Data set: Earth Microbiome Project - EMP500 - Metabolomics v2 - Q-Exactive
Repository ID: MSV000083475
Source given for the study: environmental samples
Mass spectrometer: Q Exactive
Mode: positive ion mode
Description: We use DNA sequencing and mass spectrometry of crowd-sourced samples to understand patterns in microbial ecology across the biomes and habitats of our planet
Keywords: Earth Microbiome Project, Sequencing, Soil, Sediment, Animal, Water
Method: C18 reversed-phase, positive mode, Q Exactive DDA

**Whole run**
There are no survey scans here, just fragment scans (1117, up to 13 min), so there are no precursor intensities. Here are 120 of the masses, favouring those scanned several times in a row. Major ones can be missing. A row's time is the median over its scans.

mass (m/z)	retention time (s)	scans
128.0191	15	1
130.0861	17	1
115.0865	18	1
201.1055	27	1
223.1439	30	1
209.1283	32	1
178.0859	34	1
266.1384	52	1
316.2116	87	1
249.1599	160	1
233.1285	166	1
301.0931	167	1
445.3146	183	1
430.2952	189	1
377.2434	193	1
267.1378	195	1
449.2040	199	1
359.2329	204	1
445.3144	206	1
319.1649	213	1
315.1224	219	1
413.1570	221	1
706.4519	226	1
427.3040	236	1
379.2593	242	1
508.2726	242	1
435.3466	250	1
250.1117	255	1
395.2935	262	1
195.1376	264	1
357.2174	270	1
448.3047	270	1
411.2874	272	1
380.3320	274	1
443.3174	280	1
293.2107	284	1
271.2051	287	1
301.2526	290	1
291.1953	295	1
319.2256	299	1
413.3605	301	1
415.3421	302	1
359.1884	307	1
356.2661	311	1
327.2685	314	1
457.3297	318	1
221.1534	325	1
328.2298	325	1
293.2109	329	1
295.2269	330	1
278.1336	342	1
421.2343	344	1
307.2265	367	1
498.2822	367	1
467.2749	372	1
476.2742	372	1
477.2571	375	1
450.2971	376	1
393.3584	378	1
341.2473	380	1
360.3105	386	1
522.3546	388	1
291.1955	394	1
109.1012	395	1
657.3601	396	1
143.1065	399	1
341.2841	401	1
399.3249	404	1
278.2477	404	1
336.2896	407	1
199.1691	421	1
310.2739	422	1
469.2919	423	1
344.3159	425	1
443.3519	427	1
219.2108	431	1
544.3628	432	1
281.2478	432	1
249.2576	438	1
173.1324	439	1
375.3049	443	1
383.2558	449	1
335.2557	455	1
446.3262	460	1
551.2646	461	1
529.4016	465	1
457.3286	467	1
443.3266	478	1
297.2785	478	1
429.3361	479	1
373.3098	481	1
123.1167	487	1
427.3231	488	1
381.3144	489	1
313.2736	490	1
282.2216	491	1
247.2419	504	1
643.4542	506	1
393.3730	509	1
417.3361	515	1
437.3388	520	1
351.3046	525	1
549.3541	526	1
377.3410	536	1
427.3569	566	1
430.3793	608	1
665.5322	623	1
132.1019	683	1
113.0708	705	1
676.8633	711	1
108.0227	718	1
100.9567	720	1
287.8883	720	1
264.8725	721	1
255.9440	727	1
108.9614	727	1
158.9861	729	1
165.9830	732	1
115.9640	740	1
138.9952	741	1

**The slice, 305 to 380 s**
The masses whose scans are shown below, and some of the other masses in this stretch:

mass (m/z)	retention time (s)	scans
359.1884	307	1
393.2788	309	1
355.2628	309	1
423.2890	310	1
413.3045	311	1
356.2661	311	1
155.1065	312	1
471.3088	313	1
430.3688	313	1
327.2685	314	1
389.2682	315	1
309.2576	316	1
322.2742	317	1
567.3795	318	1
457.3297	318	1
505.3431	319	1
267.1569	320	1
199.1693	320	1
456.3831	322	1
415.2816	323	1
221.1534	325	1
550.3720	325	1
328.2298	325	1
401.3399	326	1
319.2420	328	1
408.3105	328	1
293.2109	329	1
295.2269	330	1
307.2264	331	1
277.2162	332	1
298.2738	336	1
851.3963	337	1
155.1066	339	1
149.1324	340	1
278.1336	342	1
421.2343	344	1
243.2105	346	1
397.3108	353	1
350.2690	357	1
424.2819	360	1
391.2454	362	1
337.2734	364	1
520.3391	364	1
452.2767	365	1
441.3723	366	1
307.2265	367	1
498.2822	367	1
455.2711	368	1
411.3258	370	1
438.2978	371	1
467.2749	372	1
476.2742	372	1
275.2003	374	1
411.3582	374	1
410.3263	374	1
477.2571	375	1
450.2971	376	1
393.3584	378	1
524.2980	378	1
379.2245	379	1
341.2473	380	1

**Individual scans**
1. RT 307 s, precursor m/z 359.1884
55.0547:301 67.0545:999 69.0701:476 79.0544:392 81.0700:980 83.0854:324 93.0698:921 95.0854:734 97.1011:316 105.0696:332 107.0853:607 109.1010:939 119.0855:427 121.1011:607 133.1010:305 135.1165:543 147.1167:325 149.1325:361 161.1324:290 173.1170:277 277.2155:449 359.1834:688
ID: Fragments with one fitting formula: 173.1170 C9H17O3+, 161.1324 C12H17+, 149.1325 C11H17+, 147.1167 C11H15+, 135.1165 C10H15+, 133.1010 C10H13+, 119.0855 C9H11+, 109.1010 C8H13+, 107.0853 C8H11+, 105.0696 C8H9+, 97.1011 C7H13+, 95.0854 C7H11+, 93.0698 C7H9+, 83.0854 C6H11+, 81.0700 C6H9+, 79.0544 C6H7+, 69.0701 C5H9+, 67.0545 C5H7+, 55.0547 C4H7+. Candidate ion formulas, none certain: C18H31O5S+ 0.45; C21H28ClN2O+ 0.21. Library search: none.

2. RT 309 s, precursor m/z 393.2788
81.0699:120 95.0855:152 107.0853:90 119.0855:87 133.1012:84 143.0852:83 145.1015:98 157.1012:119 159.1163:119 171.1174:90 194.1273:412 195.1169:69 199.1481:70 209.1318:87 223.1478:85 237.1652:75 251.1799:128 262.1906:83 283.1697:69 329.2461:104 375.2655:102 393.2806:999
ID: Ion formula probably C27H37O2+.
Assigned peaks: 393.2806 = precursor | 283.1697 = C19H23O2+ | 251.1799 = C19H23+ | 223.1478 = C17H19+ | 209.1318 = C16H17+ | 199.1481 = C15H19+ | 195.1169 = C15H15+ | 171.1174 = C13H15+ | 159.1163 = C12H15+ | 157.1012 = C12H13+ | 145.1015 = C11H13+ | 143.0852 = C11H11+ | 133.1012 = C10H13+ | 119.0855 = C9H11+ | 107.0853 = C8H11+ | 95.0855 = C7H11+ | 81.0699 = C6H9+

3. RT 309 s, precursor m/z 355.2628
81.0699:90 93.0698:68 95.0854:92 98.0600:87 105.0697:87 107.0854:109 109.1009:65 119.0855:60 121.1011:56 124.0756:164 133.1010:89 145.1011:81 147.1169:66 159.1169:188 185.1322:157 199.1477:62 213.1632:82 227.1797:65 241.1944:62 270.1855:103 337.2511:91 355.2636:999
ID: C24H35O2+; most likely C24H38O4 as [M+H-2H2O]+. No structure assigned. Likely class: Steroids and steroid derivatives.
Chance of each structure for C24H38O4 [M+H-2H2O]+: Apocholic acid, CC(CCC(=O)O)C1CCC2=C3CCC4CC(O)CCC4(C)C3CC(O)C21C 10% | 7alpha,12alpha-Dihydroxy-5beta-chol-3-en-24-oic Acid, CC(CCC(=O)O)C1CCC2C3C(O)CC4C=CCCC4(C)C3CC(O)C12C 7% | 7alpha-hydroxy-3-oxo-5beta-cholan-24-oate, CC(CCC(=O)O)C1CCC2C3C(O)CC4CC(=O)CCC4(C)C3CCC12C 5% | none of these 78%
Assigned peaks: 355.2636 = precursor | 241.1944 = C18H25+ | 227.1797 = C17H23+ | 213.1632 = C16H21+ | 199.1477 = C15H19+ | 185.1322 = C14H17+ | 159.1169 = C12H15+ | 147.1169 = C11H15+ | 145.1011 = C11H13+ | 133.1010 = C10H13+ | 119.0855 = C9H11+ | 109.1009 = C8H13+ | 107.0854 = C8H11+ | 105.0697 = C8H9+ | 95.0854 = C7H11+ | 93.0698 = C7H9+ | 81.0699 = C6H9+

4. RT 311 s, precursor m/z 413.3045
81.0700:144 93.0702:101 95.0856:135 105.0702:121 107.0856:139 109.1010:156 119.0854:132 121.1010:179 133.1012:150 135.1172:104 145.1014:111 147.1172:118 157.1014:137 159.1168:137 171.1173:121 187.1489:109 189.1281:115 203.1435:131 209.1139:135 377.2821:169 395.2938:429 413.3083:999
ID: Neutral losses: H2O to 395.2938. Fragments with one fitting formula: 159.1168 C12H15+, 157.1014 C12H13+, 147.1172 C11H15+, 145.1014 C11H13+, 135.1172 C10H15+, 133.1012 C10H13+, 119.0854 C9H11+, 109.1010 C8H13+, 107.0856 C8H11+, 105.0702 C8H9+, 95.0856 C7H11+, 93.0702 C7H9+, 81.0700 C6H9+. No formula scored well. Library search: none.

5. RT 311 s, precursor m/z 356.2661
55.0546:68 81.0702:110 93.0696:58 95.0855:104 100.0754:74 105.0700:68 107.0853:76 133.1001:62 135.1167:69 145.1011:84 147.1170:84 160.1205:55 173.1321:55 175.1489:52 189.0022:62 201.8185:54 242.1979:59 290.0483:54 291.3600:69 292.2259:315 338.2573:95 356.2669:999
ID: Composition C24H35O2+; not identified further. Likely class: Steroids and steroid derivatives. The selected precursor is its M+1 isotope peak.

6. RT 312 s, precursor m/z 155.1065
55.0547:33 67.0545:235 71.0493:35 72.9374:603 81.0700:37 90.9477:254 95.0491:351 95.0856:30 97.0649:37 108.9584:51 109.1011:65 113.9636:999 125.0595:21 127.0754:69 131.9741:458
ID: C9H15O2+; most likely C9H14O2 as [M+H]+. No structure assigned. Some main peaks are unassigned, so the spectrum may be mixed.

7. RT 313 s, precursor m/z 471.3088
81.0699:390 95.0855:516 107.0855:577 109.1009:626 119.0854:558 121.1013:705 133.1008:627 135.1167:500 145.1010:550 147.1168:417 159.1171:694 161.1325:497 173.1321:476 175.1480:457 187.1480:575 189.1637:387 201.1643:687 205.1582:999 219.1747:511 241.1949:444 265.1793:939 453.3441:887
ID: Fragments with one fitting formula: 173.1321 C13H17+, 161.1325 C12H17+, 159.1171 C12H15+, 147.1168 C11H15+, 145.1010 C11H13+, 135.1167 C10H15+, 133.1008 C10H13+, 119.0854 C9H11+, 109.1009 C8H13+, 107.0855 C8H11+, 95.0855 C7H11+, 81.0699 C6H9+. No formula scored well. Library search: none.

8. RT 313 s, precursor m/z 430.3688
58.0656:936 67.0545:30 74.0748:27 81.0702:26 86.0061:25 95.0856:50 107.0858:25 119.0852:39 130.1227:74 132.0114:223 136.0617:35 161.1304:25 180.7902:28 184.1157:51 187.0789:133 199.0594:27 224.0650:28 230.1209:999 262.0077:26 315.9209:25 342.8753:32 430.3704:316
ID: Fragments with one fitting formula: 130.1227 C7H16NO+, 95.0856 C7H11+, 58.0656 C3H8N+. No formula scored well. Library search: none.

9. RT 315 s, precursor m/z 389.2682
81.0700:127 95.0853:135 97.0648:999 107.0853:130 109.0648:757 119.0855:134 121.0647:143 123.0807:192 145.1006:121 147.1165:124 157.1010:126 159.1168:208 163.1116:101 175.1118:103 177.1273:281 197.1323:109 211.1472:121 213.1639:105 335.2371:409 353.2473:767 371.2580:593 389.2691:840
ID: [M+H]+ of C24H36O4; a weak lead is 12beta-Hydroxy-3-oxochol-4-en-24-oic Acid, CC(CCC(=O)O)C1CCC2C3CCC4=CC(=O)CCC4(C)C3CC(O)C12C or something close to it. Likely class: Steroids and steroid derivatives.
Chance of each structure for C24H36O4 [M+H]+: 12beta-Hydroxy-3-oxochol-4-en-24-oic Acid, CC(CCC(=O)O)C1CCC2C3CCC4=CC(=O)CCC4(C)C3CC(O)C12C 34% | 7alpha-hydroxy-3-oxochol-4-en-24-oate, CC(CCC(=O)O)C1CCC2C3C(O)CC4=CC(=O)CCC4(C)C3CCC12C 9% | CC(CCC(=O)O)C1CCC2C3CCC4=CC(=O)CCC4(C)C3(O)CCC12C 6% | 6beta-Hydroxy-3-oxochol-4-en-24-oic Acid, CC(CCC(=O)O)C1CCC2C3CC(O)C4=CC(=O)CCC4(C)C3CCC12C 6% | none of these 45%
Assigned peaks: 389.2691 = precursor | 371.2580 = C24H35O3+ | 353.2473 = C24H33O2+ | 335.2371 = C24H31O+ | 213.1639 = C16H21+ | 211.1472 = C16H19+ | 197.1323 = C15H17+ | 177.1273 = C12H17O+ | 175.1118 = C12H15O+ | 163.1116 = C11H15O+ | 159.1168 = C12H15+ | 157.1010 = C12H13+ | 147.1165 = C11H15+ | 145.1006 = C11H13+ | 123.0807 = C8H11O+ | 121.0647 = C8H9O+ | 119.0855 = C9H11+ | 109.0648 = C7H9O+ | 107.0853 = C8H11+ | 97.0648 = C6H9O+ | 95.0853 = C7H11+ | 81.0700 = C6H9+

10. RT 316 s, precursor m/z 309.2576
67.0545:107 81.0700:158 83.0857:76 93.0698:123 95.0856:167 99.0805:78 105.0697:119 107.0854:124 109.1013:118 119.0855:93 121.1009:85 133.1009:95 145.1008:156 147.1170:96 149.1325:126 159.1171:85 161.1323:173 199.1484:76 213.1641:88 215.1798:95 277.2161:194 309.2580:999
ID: Composition C23H33+; not identified further. This ion alone may not settle the call.
Assigned peaks: 309.2580 = precursor | 215.1798 = C16H23+ | 213.1641 = C16H21+ | 199.1484 = C15H19+ | 161.1323 = C12H17+ | 159.1171 = C12H15+ | 149.1325 = C11H17+ | 147.1170 = C11H15+ | 145.1008 = C11H13+ | 133.1009 = C10H13+ | 119.0855 = C9H11+ | 109.1013 = C8H13+ | 107.0854 = C8H11+ | 105.0697 = C8H9+ | 95.0856 = C7H11+ | 93.0698 = C7H9+ | 83.0857 = C6H11+ | 81.0700 = C6H9+ | 67.0545 = C5H7+

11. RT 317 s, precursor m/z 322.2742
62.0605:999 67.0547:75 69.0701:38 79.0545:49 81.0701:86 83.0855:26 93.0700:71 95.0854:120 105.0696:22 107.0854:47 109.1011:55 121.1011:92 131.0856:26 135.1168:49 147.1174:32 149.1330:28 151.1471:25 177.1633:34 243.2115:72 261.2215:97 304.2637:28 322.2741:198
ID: Tentatively the lipid NAE 18:3 (C20H35NO2, [M+H]+).
Assigned peaks: 322.2741 = precursor | 261.2215 = C18H29O+ | 243.2115 = C18H27+ | 135.1168 = C10H15+ | 109.1011 = C8H13+ | 107.0854 = C8H11+ | 95.0854 = C7H11+ | 93.0700 = C7H9+ | 81.0701 = C6H9+ | 79.0545 = C6H7+ | 67.0547 = C5H7+ | 62.0605 = C2H8NO+

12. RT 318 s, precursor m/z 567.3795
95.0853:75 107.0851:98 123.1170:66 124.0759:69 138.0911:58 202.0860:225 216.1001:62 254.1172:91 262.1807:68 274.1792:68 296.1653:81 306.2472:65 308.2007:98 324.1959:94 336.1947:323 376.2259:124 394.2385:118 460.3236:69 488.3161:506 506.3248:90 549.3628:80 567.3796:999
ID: Ion formula probably C34H51N2O5+.
Assigned peaks: 567.3796 = precursor | 506.3248 = C32H44NO4+ | 488.3161 = C32H42NO3+ | 394.2385 = C25H32NO3+ | 376.2259 = C25H30NO2+ | 336.1947 = C22H26NO2+ | 324.1959 = C21H26NO2+ | 308.2007 = C21H26NO+ | 296.1653 = C19H22NO2+ | 274.1792 = C17H24NO2+ | 262.1807 = C16H24NO2+ | 254.1172 = C16H16NO2+ | 202.0860 = C12H12NO2+ | 138.0911 = C8H12NO+ | 124.0759 = C7H10NO+ | 123.1170 = C9H15+ | 107.0851 = C8H11+ | 95.0853 = C7H11+

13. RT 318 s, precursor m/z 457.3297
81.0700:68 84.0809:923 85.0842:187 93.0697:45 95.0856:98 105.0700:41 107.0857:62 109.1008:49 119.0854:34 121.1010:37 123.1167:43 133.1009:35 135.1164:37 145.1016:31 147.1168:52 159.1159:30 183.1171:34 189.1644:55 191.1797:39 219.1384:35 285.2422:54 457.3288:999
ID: Fragments with one fitting formula: 147.1168 C11H15+, 109.1008 C8H13+, 107.0857 C8H11+, 95.0856 C7H11+, 84.0809 C5H10N+, 81.0700 C6H9+. Possible markers: 84.0809 (lysine or pipecolate immonium). No formula scored well. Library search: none.

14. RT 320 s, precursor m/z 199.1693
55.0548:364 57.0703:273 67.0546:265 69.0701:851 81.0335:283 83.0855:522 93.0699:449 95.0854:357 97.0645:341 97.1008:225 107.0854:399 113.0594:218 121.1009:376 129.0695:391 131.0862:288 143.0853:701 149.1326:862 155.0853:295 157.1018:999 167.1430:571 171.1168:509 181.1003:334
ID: C12H23O2+; most likely C12H22O2 as [M+H]+. No structure assigned.
Assigned peaks: 167.1430 = C11H19O+ | 149.1326 = C11H17+ | 113.0594 = C6H9O2+ | 107.0854 = C8H11+ | 97.1008 = C7H13+ | 97.0645 = C6H9O+ | 95.0854 = C7H11+ | 93.0699 = C7H9+ | 83.0855 = C6H11+ | 81.0335 = C5H5O+ | 69.0701 = C5H9+ | 67.0546 = C5H7+ | 57.0703 = C4H9+ | 55.0548 = C4H7+

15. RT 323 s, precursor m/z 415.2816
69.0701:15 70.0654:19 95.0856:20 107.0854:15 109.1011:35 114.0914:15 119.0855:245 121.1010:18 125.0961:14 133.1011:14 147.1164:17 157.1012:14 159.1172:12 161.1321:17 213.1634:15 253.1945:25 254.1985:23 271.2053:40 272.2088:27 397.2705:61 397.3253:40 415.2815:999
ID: C24H40NaO4+; most likely C24H40O4 as [M+Na]+. No structure assigned. Likely class: Steroids and steroid derivatives.
Chance of each structure for C24H40O4 [M+Na]+: 3-keto Petromyzonol, CC(CCCO)C1CCC2C3C(O)CC4CC(=O)CCC4(C)C3CC(O)C12C 8% | Deoxycholic acid, CC(CCC(=O)O)C1CCC2C3CCC4CC(O)CCC4(C)C3CC(O)C12C 4% | none of these 88%
Assigned peaks: 415.2815 = precursor | 397.2705 = C24H38NaO3+ | 271.2053 = C19H27O+ | 213.1634 = C16H21+ | 161.1321 = C12H17+ | 159.1172 = C12H15+ | 157.1012 = C12H13+ | 147.1164 = C11H15+ | 133.1011 = C10H13+ | 125.0961 = C8H13O+ | 119.0855 = C9H11+ | 109.1011 = C8H13+ | 107.0854 = C8H11+ | 95.0856 = C7H11+ | 69.0701 = C5H9+

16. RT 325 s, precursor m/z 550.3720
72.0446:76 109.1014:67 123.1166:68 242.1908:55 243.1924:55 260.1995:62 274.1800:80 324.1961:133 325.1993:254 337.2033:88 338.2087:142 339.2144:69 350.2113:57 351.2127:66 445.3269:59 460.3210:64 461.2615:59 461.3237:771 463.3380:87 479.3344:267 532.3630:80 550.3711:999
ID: Fragments with one fitting formula: 123.1166 C9H15+, 109.1014 C8H13+, 72.0446 C3H6NO+. No formula scored well. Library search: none.

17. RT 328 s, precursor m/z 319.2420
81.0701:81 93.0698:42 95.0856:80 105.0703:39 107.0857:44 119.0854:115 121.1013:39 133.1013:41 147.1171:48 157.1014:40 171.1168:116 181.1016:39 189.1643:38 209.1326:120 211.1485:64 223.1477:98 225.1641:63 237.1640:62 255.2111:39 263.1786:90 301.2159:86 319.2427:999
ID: Composition C24H31+; not identified further.
Assigned peaks: 319.2427 = precursor | 263.1786 = C20H23+ | 255.2111 = C19H27+ | 237.1640 = C18H21+ | 225.1641 = C17H21+ | 223.1477 = C17H19+ | 211.1485 = C16H19+ | 209.1326 = C16H17+ | 189.1643 = C14H21+ | 181.1016 = C14H13+ | 171.1168 = C13H15+ | 157.1014 = C12H13+ | 147.1171 = C11H15+ | 133.1013 = C10H13+ | 119.0854 = C9H11+ | 107.0857 = C8H11+ | 105.0703 = C8H9+ | 95.0856 = C7H11+ | 93.0698 = C7H9+ | 81.0701 = C6H9+

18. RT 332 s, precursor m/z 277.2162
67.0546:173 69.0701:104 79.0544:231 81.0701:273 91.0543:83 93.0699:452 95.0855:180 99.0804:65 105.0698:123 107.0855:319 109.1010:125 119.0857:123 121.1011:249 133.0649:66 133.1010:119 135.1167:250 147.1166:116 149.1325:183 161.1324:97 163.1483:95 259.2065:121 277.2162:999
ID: Composition C18H29O2+; not identified further.
Assigned peaks: 277.2162 = precursor | 163.1483 = C12H19+ | 161.1324 = C12H17+ | 149.1325 = C11H17+ | 147.1166 = C11H15+ | 135.1167 = C10H15+ | 133.1010 = C10H13+ | 133.0649 = C9H9O+ | 119.0857 = C9H11+ | 109.1010 = C8H13+ | 107.0855 = C8H11+ | 105.0698 = C8H9+ | 99.0804 = C6H11O+ | 95.0855 = C7H11+ | 93.0699 = C7H9+ | 91.0543 = C7H7+ | 81.0701 = C6H9+ | 79.0544 = C6H7+ | 69.0701 = C5H9+ | 67.0546 = C5H7+

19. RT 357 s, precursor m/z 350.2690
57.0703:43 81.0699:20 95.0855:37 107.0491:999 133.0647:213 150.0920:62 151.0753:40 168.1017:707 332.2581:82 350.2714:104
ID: C21H36NO3+; most likely C21H35NO3 as [M+H]+. No structure assigned.
Chance of each structure for C21H35NO3 [M+H]+: CCCCCCCCCCCC(=O)NC(CO)Cc1ccc(O)cc1 (in silico) 23% | none of these 77%
Assigned peaks: 350.2714 = precursor | 332.2581 = C21H34NO2+ | 168.1017 = C9H14NO2+ | 151.0753 = C9H11O2+ | 150.0920 = C9H12NO+ | 133.0647 = C9H9O+ | 107.0491 = C7H7O+ | 57.0703 = C4H9+

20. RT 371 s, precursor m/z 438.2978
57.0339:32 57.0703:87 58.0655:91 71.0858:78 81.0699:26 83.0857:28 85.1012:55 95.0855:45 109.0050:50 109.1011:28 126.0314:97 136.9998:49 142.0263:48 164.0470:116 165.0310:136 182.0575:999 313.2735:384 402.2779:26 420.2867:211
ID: C21H45NO6P+; most likely C21H44NO6P as [M+H]+. No structure assigned.
Assigned peaks: 420.2867 = C21H43NO5P+ | 313.2735 = C19H37O3+ | 182.0575 = C5H13NO4P+ | 165.0310 = C5H10O4P+ | 164.0470 = C5H11NO3P+ | 142.0263 = C2H9NO4P+ | 136.9998 = C3H6O4P+ | 126.0314 = C2H9NO3P+ | 109.0050 = C2H6O3P+ | 95.0855 = C7H11+ | 85.1012 = C6H13+ | 71.0858 = C5H11+ | 58.0655 = C3H8N+ | 57.0703 = C4H9+

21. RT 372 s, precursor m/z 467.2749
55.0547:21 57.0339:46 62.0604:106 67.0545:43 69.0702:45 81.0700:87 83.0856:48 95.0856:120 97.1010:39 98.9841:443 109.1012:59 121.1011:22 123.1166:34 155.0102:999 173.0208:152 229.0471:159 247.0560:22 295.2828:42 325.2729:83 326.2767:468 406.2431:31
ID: C22H44O8P+; most likely C22H43O8P as [M+H]+. No structure assigned.
Assigned peaks: 325.2729 = C20H37O3+ | 229.0471 = C6H14O7P+ | 173.0208 = C3H10O6P+ | 155.0102 = C3H8O5P+ | 109.1012 = C8H13+ | 98.9841 = H4O4P+ | 95.0856 = C7H11+ | 83.0856 = C6H11+ | 81.0700 = C6H9+ | 69.0702 = C5H9+ | 67.0545 = C5H7+ | 57.0339 = C3H5O+

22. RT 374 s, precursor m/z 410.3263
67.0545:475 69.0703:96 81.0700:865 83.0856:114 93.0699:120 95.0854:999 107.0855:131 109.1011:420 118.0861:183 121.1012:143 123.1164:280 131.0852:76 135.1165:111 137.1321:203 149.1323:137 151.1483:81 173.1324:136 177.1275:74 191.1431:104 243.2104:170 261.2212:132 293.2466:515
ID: Composition C24H44NO4+; not identified further.
Assigned peaks: 293.2466 = C19H33O2+ | 261.2212 = C18H29O+ | 191.1431 = C13H19O+ | 177.1275 = C12H17O+ | 173.1324 = C13H17+ | 151.1483 = C11H19+ | 149.1323 = C11H17+ | 137.1321 = C10H17+ | 135.1165 = C10H15+ | 131.0852 = C10H11+ | 123.1164 = C9H15+ | 109.1011 = C8H13+ | 107.0855 = C8H11+ | 95.0854 = C7H11+ | 93.0699 = C7H9+ | 83.0856 = C6H11+ | 81.0700 = C6H9+ | 69.0703 = C5H9+ | 67.0545 = C5H7+

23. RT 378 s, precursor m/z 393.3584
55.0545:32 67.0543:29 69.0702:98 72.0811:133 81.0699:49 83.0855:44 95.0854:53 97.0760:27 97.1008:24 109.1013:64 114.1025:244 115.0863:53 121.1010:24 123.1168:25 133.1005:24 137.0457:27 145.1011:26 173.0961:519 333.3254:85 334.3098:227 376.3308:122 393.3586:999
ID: C23H45N4O+; most likely C23H44N4O as [M+H]+. No structure assigned.
Assigned peaks: 393.3586 = precursor | 376.3308 = C23H42N3O+ | 334.3098 = C22H40NO+ | 333.3254 = C22H41N2+ | 173.0961 = C12H13O+ | 145.1011 = C11H13+ | 133.1005 = C10H13+ | 123.1168 = C9H15+ | 115.0863 = C5H11N2O+ | 114.1025 = C5H12N3+ | 109.1013 = C8H13+ | 97.1008 = C7H13+ | 97.0760 = C5H9N2+ | 95.0854 = C7H11+ | 83.0855 = C6H11+ | 81.0699 = C6H9+ | 72.0811 = C4H10N+ | 69.0702 = C5H9+ | 67.0543 = C5H7+ | 55.0545 = C4H7+

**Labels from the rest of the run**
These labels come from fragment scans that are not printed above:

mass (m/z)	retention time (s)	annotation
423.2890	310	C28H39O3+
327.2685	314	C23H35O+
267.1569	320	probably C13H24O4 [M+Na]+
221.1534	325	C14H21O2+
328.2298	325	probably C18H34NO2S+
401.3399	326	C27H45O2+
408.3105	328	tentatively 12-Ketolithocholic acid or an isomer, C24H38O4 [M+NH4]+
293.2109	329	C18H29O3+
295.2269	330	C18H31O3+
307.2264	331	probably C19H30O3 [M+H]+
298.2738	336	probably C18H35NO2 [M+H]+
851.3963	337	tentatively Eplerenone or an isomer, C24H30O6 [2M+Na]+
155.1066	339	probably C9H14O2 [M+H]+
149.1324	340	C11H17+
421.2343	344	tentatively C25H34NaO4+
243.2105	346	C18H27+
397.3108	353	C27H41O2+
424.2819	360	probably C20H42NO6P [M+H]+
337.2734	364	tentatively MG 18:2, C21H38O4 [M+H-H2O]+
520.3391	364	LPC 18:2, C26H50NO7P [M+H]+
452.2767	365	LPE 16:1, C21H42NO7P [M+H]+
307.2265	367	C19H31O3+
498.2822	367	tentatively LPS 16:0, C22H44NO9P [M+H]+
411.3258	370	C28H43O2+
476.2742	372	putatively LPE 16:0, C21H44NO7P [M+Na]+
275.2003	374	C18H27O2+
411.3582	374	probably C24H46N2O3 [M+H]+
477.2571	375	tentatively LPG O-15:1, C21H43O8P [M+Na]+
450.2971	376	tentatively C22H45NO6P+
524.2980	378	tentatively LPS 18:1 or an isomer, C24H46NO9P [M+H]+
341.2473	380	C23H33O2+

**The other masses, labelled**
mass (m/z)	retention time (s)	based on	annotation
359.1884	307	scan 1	unknown
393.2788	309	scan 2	tentatively C27H37O2+
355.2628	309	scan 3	probably C24H38O4 [M+H-2H2O]+
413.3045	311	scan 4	unknown
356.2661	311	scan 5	perhaps an isotope peak of C24H35O2+
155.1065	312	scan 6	probably C9H14O2 [M+H]+ (the spectrum may be mixed)
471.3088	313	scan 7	unknown
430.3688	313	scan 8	unknown
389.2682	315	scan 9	tentatively 12beta-Hydroxy-3-oxochol-4-en-24-oic Acid or an isomer, C24H36O4 [M+H]+
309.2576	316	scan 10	probably C23H33+
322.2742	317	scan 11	tentatively NAE 18:3, C20H35NO2 [M+H]+
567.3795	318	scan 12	tentatively C34H51N2O5+
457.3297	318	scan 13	unknown
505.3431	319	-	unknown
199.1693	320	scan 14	probably C12H22O2 [M+H]+
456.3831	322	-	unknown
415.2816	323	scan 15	probably C24H40O4 [M+Na]+
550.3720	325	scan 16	unknown
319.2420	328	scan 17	C24H31+
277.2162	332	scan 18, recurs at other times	C18H29O2+ (perhaps background, or a peak's tail)
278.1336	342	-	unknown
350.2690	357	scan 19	probably C21H35NO3 [M+H]+
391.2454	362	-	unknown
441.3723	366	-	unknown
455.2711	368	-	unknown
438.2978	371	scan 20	probably C21H44NO6P [M+H]+
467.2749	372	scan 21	probably C22H43O8P [M+H]+
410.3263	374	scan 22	C24H44NO4+
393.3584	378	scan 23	probably C23H44N4O [M+H]+
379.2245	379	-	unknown